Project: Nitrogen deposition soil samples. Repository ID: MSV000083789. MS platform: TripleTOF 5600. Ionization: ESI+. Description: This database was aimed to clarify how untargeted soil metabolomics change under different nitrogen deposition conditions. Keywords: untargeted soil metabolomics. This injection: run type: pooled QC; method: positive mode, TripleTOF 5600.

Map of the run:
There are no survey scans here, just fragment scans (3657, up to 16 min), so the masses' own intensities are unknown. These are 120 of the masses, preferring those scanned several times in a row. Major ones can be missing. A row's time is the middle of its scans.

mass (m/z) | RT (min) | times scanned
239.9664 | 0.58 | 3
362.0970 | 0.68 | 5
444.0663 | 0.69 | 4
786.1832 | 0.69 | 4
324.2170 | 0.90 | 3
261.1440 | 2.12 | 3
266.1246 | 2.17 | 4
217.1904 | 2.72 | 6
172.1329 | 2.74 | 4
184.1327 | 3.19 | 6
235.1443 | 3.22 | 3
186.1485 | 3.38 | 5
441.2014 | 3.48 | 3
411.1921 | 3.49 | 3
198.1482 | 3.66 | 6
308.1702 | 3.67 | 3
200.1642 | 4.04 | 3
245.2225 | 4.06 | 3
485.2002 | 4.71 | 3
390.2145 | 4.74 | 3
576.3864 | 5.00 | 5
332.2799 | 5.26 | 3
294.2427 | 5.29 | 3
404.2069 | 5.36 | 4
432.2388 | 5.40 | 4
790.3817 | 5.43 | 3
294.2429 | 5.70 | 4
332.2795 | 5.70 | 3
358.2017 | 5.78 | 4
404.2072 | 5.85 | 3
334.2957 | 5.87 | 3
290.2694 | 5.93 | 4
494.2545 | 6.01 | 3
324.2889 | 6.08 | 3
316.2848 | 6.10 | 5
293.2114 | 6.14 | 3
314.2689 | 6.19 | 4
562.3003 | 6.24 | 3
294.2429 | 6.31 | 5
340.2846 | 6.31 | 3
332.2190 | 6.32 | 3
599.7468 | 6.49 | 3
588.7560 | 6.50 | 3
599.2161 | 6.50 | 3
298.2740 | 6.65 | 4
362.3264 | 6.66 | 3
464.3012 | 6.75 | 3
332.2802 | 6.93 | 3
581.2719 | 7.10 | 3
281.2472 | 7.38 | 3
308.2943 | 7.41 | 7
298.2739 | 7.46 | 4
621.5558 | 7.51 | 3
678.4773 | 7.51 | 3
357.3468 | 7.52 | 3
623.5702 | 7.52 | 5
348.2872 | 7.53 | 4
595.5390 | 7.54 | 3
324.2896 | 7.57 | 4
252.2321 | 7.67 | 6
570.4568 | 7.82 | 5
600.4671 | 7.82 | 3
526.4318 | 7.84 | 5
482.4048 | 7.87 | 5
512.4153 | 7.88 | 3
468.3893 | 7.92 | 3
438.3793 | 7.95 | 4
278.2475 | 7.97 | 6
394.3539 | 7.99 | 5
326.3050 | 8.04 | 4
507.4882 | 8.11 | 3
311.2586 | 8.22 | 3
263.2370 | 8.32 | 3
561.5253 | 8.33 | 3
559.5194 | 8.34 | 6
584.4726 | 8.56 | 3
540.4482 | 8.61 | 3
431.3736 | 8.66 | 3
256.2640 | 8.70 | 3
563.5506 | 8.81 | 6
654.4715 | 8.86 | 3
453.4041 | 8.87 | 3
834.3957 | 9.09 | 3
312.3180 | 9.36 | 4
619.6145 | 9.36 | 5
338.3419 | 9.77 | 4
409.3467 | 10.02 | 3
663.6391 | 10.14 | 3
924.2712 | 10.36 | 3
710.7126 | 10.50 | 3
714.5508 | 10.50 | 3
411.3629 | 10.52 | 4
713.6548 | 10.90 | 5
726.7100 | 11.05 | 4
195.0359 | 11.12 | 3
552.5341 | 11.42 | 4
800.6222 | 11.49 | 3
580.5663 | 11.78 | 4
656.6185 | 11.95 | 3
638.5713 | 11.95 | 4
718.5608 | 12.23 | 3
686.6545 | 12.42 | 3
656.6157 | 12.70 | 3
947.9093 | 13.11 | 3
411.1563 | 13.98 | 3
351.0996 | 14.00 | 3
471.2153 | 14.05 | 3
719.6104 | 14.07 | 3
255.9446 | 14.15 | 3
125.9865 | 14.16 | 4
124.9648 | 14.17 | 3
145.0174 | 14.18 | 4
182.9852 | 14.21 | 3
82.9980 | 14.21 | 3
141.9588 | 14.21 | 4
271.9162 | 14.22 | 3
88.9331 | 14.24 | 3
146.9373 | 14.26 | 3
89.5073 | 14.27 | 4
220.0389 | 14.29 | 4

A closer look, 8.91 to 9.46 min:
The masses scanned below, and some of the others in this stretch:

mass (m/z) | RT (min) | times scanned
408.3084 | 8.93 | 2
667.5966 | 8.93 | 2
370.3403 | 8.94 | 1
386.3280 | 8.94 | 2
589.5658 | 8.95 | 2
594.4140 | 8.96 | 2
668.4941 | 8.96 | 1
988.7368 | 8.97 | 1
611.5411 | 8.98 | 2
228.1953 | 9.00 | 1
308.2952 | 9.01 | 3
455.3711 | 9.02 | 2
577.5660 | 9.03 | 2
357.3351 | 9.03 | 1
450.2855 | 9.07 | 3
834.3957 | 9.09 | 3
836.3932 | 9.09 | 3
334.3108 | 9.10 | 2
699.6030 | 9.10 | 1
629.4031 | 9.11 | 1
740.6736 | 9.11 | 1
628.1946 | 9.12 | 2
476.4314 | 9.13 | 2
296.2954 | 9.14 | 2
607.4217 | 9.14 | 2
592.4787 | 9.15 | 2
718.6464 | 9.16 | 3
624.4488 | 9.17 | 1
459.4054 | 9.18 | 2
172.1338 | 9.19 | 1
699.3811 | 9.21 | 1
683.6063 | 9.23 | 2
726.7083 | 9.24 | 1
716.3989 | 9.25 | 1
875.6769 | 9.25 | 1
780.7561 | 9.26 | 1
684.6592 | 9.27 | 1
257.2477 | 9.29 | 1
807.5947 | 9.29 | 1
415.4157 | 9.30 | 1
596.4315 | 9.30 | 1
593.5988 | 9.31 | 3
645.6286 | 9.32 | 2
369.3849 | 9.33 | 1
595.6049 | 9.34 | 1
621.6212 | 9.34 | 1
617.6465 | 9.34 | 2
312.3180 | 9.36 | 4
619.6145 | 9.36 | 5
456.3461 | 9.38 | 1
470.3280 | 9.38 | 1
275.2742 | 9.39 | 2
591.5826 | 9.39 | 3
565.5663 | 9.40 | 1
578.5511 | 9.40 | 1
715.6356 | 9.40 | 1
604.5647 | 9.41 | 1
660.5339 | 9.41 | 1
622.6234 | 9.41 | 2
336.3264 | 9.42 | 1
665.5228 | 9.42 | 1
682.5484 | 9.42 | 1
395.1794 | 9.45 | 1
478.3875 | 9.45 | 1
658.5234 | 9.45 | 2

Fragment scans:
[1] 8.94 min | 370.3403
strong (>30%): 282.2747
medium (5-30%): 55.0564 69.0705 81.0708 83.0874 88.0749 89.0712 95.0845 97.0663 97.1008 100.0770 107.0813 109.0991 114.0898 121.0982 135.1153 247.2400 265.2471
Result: By mass alone: 107.0813 C3H11N2O2+, 97.1008 C7H13+, 89.0712 C3H9N2O+, 88.0749 C4H10NO+, 81.0708 C6H9+, 69.0705 C5H9+.

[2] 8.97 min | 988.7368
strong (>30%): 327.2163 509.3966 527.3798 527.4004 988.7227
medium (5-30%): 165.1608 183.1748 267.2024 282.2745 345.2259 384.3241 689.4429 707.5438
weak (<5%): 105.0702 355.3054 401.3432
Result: Best ion formula, uncertain: C60H98N3O8+. Another ion of the same compound would help confirm this.

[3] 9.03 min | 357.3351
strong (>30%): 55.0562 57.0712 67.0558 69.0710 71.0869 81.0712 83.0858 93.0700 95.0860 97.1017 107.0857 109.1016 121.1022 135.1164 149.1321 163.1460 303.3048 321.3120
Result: Likely formula C22H44O3 ([M+H]+, ion C22H45O3+).
Peak assignments: 303.3048: C22H39+ (3 H2O lost); 149.1321: C11H17+; 135.1164: C10H15+; 121.1022: C9H13+; 109.1016: C8H13+; 107.0857: C8H11+; 97.1017: C7H13+; 95.0860: C7H11+; 93.0700: C7H9+; 83.0858: C6H11+; 69.0710: C5H9+

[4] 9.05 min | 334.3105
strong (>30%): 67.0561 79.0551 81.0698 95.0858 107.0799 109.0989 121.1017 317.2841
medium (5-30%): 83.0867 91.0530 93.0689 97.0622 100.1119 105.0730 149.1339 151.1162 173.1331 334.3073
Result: The ion is C22H40NO+.
Peak assignments: 334.3073: C22H40NO+ precursor; 317.2841: C22H37O+ (NH3 lost); 173.1331: C13H17+; 121.1017: C9H13+; 100.1119: C6H14N+; 95.0858: C7H11+; 93.0689: C7H9+; 83.0867: C6H11+; 81.0698: C6H9+; 79.0551: C6H7+

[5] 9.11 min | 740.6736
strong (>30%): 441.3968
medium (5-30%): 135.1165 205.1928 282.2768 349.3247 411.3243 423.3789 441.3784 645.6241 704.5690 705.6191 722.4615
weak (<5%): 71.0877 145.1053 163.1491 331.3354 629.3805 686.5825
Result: Best ion formula, uncertain: C45H90NO6+.
Peak assignments: 441.3968: C27H53O4+; 135.1165: C10H15+

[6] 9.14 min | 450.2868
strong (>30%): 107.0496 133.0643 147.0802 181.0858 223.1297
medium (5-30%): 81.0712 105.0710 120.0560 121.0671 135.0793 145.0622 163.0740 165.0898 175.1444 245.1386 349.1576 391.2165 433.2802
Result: Likely formula C25H36O6 ([M+NH4]+, ion C25H40NO6+).
Peak assignments: 245.1386: C12H21O5+; 181.0858: C10H13O3+; 147.0802: C10H11O+; 133.0643: C9H9O+; 107.0496: C7H7O+; 105.0710: C8H9+

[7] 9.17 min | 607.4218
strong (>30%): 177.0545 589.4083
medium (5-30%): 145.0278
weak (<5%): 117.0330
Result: Likely formula C35H58O8 ([M+H]+, ion C35H59O8+).
Peak assignments: 589.4083: C35H57O7+ (H2O lost); 177.0545: C10H9O3+; 145.0278: C9H5O2+
Chance of each structure for C35H58O8 [M+H]+: 0.13 COc1cc(C=CC(=O)OCC(O)COC(=O)CCCCCCCCCCCCCCCCCCCCCO)ccc1O (in silico); 0.09 COc1cc(C=CC(=O)OCCCCCCCCCCCCCCCCCCCCCC(=O)OCC(O)CO)ccc1O (in silico); 0.78 not listed

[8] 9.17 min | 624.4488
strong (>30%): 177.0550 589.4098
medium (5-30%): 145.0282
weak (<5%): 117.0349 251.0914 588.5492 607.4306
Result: Appears at about the same time as scan 7, and the two masses fit one molecule, C35H58O8, as [M+H]+ there and [M+NH4]+ here. So this ion is probably C35H62NO8+.
Peak assignments: 589.4098: C35H57O7+ (H2O + NH3 lost); 177.0550: C10H9O3+; 145.0282: C9H5O2+
Chance of each structure for C35H58O8 [M+NH4]+: 0.11 COc1cc(C=CC(=O)OCC(O)COC(=O)CCCCCCCCCCCCCCCCCCCCCO)ccc1O (in silico); 0.05 COc1cc(C=CC(=O)OCCCCCCCCCCCCCCCCCCCCCC(=O)OCC(O)CO)ccc1O (in silico); 0.84 not listed

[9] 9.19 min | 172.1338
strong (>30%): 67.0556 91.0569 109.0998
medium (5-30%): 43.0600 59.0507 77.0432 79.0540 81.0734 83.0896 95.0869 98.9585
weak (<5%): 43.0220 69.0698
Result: Best ion formula, uncertain: C9H18NO2+. This spectrum alone may not be enough to confirm it.

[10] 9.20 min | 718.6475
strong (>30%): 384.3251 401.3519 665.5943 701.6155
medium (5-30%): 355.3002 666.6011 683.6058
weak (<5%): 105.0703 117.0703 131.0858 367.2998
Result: Likely formula C44H80N2O4 ([M+NH4]+, ion C44H84N3O4+).
Peak assignments: 701.6155: C44H81N2O4+ (NH3 lost); 683.6058: C44H79N2O3+ (H2O + NH3 lost); 665.5943: C44H77N2O2+ (2 H2O + NH3 lost); 401.3519: C26H45N2O+; 367.2998: C26H39O+; 355.3002: C25H39O+

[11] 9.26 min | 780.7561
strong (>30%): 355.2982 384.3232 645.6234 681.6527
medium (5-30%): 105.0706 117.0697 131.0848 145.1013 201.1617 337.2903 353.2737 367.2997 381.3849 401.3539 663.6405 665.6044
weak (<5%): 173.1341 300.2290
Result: By mass alone: 145.1013 C11H13+, 117.0697 C9H9+, 105.0706 C8H9+.

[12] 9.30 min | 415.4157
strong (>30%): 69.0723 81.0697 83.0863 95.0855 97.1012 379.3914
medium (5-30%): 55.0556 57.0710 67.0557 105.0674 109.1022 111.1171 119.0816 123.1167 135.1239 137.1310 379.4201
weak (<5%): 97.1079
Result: Likely formula C26H54O3 ([M+H]+, ion C26H55O3+).
Peak assignments: 379.3914: C26H51O+ (2 H2O lost); 123.1167: C9H15+; 111.1171: C8H15+; 109.1022: C8H13+; 97.1012: C7H13+; 95.0855: C7H11+; 83.0863: C6H11+; 81.0697: C6H9+; 57.0710: C4H9+

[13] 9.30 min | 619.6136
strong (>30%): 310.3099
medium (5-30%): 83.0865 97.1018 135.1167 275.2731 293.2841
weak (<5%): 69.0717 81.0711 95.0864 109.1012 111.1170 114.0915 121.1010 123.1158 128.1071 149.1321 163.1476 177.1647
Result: The ion is C40H79N2O2+.
Peak assignments: 310.3099: C20H40NO+; 293.2841: C20H37O+; 275.2731: C20H35+; 149.1321: C11H17+; 135.1167: C10H15+; 97.1018: C7H13+; 83.0865: C6H11+

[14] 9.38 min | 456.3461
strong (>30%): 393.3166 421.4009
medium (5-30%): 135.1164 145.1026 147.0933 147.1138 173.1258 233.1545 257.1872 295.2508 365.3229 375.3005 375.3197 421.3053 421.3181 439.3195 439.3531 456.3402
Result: The ion is C29H46NO3+.
Peak assignments: 439.3195: C29H43O3+ (NH3 lost); 393.3166: C28H41O+ (CH5NO2 lost); 365.3229: C27H41+ (C2H5NO3 lost); 233.1545: C15H21O2+; 135.1164: C10H15+

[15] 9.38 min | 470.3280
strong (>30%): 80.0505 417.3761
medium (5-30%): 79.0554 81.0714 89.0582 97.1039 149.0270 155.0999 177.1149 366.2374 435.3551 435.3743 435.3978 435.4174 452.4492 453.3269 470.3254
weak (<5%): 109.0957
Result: The ion is C29H44NO4+. This scan alone may not settle the call.
Peak assignments: 470.3254: C29H44NO4+ precursor; 453.3269: C29H43NO3+•; 80.0505: C5H6N+; 79.0554: C6H7+

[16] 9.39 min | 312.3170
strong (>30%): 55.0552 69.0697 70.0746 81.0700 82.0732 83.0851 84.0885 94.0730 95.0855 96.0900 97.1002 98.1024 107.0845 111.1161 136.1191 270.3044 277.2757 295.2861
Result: By mass alone: 111.1161 C8H15+, 97.1002 C7H13+, 95.0855 C7H11+, 83.0851 C6H11+, 81.0700 C6H9+, 69.0697 C5H9+, 55.0552 C4H7+.

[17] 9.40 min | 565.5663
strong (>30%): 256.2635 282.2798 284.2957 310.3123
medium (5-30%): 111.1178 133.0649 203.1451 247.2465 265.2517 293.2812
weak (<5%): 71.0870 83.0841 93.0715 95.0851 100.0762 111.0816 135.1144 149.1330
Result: The ion is C36H73N2O2+.
Peak assignments: 310.3123: C20H40NO+; 284.2957: C18H38NO+; 282.2798: C18H36NO+; 265.2517: C18H33O+; 256.2635: C16H34NO+; 133.0649: C9H9O+; 111.1178: C8H15+; 100.0762: C5H10NO+
Chance of each structure for C36H72N2O2 [M+H]+: 0.15 CCCCCCCCCCCCCCCCCC(=O)NC(C)NC(=O)CCCCCCCCCCCCCCC (in silico); 0.85 not listed

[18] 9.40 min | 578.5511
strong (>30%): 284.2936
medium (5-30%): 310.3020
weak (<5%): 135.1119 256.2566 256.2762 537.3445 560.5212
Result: Ranked ion formulas (unconfirmed): C37H72NO3+ 0.67. If right, neutral C37H71NO3, [M+H]+.

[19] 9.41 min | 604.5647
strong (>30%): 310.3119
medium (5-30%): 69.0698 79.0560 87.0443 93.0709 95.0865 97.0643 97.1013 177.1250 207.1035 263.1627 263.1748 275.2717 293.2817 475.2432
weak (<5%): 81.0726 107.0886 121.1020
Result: By mass alone: 97.1013 C7H13+, 95.0865 C7H11+, 93.0709 C7H9+, 87.0443 C4H7O2+, 69.0698 C5H9+.

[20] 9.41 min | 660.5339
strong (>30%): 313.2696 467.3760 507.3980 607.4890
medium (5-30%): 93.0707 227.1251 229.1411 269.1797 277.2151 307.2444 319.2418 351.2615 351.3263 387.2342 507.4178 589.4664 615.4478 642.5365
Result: By mass alone: 93.0707 C7H9+.

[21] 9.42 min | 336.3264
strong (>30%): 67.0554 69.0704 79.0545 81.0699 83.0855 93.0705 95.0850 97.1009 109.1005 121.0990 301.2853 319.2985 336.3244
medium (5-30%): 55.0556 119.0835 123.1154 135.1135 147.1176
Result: The ion is C22H42NO+.
Peak assignments: 336.3244: C22H42NO+ precursor; 319.2985: C22H39O+ (NH3 lost); 147.1176: C11H15+; 109.1005: C8H13+; 97.1009: C7H13+; 95.0850: C7H11+; 93.0705: C7H9+; 83.0855: C6H11+; 81.0699: C6H9+; 79.0545: C6H7+; 69.0704: C5H9+

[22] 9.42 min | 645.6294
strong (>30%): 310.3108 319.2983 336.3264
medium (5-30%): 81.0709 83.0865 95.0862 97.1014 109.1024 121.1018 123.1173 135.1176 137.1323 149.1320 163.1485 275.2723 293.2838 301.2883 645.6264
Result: Tentatively N-[6-[[(Z)-octadec-9-enoyl]amino]hexyl]octadec-9-enamide, CCCCCCCCC=CCCCCCCCC(=O)NCCCCCCNC(=O)CCCCCCCC=CCCCCCCCC or a related isomer (C42H80N2O2, [M+H]+). This scan alone may not settle the call.
Peak assignments: 645.6264: C42H81N2O2+ precursor; 336.3264: C22H42NO+; 319.2983: C22H39O+; 310.3108: C20H40NO+; 301.2883: C22H37+; 293.2838: C20H37O+; 275.2723: C20H35+; 163.1485: C12H19+; 149.1320: C11H17+; 137.1323: C10H17+; 135.1176: C10H15+; 123.1173: C9H15+; 121.1018: C9H13+; 109.1024: C8H13+; 97.1014: C7H13+; 95.0862: C7H11+; 83.0865: C6H11+; 81.0709: C6H9+

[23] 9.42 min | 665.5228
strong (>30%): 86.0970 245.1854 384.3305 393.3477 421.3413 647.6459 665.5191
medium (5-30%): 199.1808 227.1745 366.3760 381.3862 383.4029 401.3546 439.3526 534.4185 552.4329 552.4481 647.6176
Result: Likely formula C37H68N4O6 ([M+H]+, ion C37H69N4O6+).
Peak assignments: 665.5191: C37H69N4O6+ precursor; 552.4481: C32H60N2O5+•; 552.4329: C35H56N2O3+•; 439.3526: C25H47N2O4+; 401.3546: C26H45N2O+; 393.3477: C24H45N2O2+; 381.3862: C24H49N2O+; 245.1854: C12H25N2O3+; 227.1745: C12H23N2O2+; 199.1808: C11H23N2O+; 86.0970: C5H12N+

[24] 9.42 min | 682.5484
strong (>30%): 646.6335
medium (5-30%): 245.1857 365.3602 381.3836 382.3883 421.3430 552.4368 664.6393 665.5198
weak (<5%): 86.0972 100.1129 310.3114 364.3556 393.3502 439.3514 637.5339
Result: Elutes with scan 23, and together they fit one molecule, C37H68N4O6, as [M+H]+ there and [M+NH4]+ here. That would make the ion C37H72N5O6+.

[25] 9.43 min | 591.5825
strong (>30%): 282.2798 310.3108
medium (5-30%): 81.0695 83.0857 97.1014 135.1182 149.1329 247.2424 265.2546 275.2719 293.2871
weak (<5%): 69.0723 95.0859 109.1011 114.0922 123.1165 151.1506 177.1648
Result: Best ion formula, uncertain: C38H75N2O2+.
Peak assignments: 310.3108: C20H40NO+; 282.2798: C18H36NO+; 275.2719: C20H35+; 265.2546: C18H33O+; 247.2424: C18H31+; 177.1648: C13H21+; 149.1329: C11H17+; 109.1011: C8H13+; 97.1014: C7H13+; 95.0859: C7H11+; 83.0857: C6H11+; 81.0695: C6H9+

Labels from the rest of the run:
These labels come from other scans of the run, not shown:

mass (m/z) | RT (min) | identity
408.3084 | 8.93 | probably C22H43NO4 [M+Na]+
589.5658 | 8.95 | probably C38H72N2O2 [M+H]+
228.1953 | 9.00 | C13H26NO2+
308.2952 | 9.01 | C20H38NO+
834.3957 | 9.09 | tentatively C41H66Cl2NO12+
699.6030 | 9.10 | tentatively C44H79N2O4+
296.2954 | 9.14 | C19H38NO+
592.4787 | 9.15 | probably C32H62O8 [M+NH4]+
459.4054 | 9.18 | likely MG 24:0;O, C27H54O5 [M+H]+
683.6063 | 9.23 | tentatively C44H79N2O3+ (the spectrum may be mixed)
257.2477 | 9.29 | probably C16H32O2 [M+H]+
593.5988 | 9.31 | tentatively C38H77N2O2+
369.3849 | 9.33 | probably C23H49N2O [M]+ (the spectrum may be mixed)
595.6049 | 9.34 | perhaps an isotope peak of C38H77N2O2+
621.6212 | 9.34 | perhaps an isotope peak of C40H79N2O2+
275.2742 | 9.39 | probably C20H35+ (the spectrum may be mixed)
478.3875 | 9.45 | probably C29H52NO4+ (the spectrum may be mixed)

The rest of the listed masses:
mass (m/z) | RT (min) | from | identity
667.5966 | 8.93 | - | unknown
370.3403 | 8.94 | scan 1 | unknown
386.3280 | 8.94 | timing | probably [M+H]+ of the molecule that gives 408.3084 (C22H43NO4)
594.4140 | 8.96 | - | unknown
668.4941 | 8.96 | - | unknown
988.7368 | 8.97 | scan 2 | tentatively C60H98N3O8+
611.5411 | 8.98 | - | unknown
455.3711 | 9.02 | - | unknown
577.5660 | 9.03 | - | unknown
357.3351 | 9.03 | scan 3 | probably C22H44O3 [M+H]+
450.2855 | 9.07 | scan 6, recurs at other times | probably C25H36O6 [M+NH4]+ (perhaps background, or a peak's tail)
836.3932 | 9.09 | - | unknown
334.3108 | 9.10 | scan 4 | C22H40NO+
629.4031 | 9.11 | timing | probably [M+Na]+ of the molecule that gives 607.4217 (C35H58O8)
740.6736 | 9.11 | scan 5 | tentatively C45H90NO6+
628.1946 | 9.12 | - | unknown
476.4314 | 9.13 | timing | probably [M+NH4]+ of the molecule that gives 459.4054 (likely MG 24:0;O)
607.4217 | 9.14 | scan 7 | probably C35H58O8 [M+H]+
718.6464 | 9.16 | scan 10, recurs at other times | probably C44H80N2O4 [M+NH4]+ (perhaps background, or a peak's tail)
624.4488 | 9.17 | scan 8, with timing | probably [M+NH4]+ of the molecule that gives 607.4217 (C35H58O8)
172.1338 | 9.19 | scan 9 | tentatively C9H18NO2+
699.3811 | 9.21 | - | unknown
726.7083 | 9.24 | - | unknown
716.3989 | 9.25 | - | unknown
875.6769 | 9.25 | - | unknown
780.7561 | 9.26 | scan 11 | unknown
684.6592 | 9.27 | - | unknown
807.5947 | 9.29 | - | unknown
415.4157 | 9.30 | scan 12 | probably C26H54O3 [M+H]+
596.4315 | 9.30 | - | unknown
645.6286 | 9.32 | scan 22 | tentatively N-[6-[[(Z)-octadec-9-enoyl]amino]hexyl]octadec-9-enamide or an isomer, C42H80N2O2 [M+H]+, usually a lab contaminant
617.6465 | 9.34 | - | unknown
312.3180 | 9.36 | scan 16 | unknown
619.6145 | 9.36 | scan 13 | C40H79N2O2+
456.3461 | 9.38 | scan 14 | C29H46NO3+
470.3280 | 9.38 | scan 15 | probably C29H44NO4+
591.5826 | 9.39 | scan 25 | tentatively C38H75N2O2+
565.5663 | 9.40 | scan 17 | C36H73N2O2+
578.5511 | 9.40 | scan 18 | unknown
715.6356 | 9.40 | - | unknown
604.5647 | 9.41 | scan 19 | unknown
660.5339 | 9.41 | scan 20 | unknown
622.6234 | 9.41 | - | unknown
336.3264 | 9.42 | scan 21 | C22H42NO+
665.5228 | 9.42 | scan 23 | probably C37H68N4O6 [M+H]+
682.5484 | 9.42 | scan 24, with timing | probably [M+NH4]+ of the molecule that gives 665.5228 (C37H68N4O6)
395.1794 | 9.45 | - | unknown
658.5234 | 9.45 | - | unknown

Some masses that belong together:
- At 8.93 min, 2 masses probably come from one molecule, C22H43NO4: 408.3084 [M+Na]+ and 386.3280 [M+H]+.
- At 9.14 min, 3 masses probably come from one molecule, C35H58O8: 607.4217 [M+H]+, 629.4031 [M+Na]+ and 624.4488 [M+NH4]+.
- At 9.18 min, 2 masses probably come from one molecule, likely MG 24:0;O (C27H54O5): 459.4054 [M+H]+ and 476.4314 [M+NH4]+.
- At 9.42 min, 2 masses probably come from one molecule, C37H68N4O6: 665.5228 [M+H]+ and 682.5484 [M+NH4]+.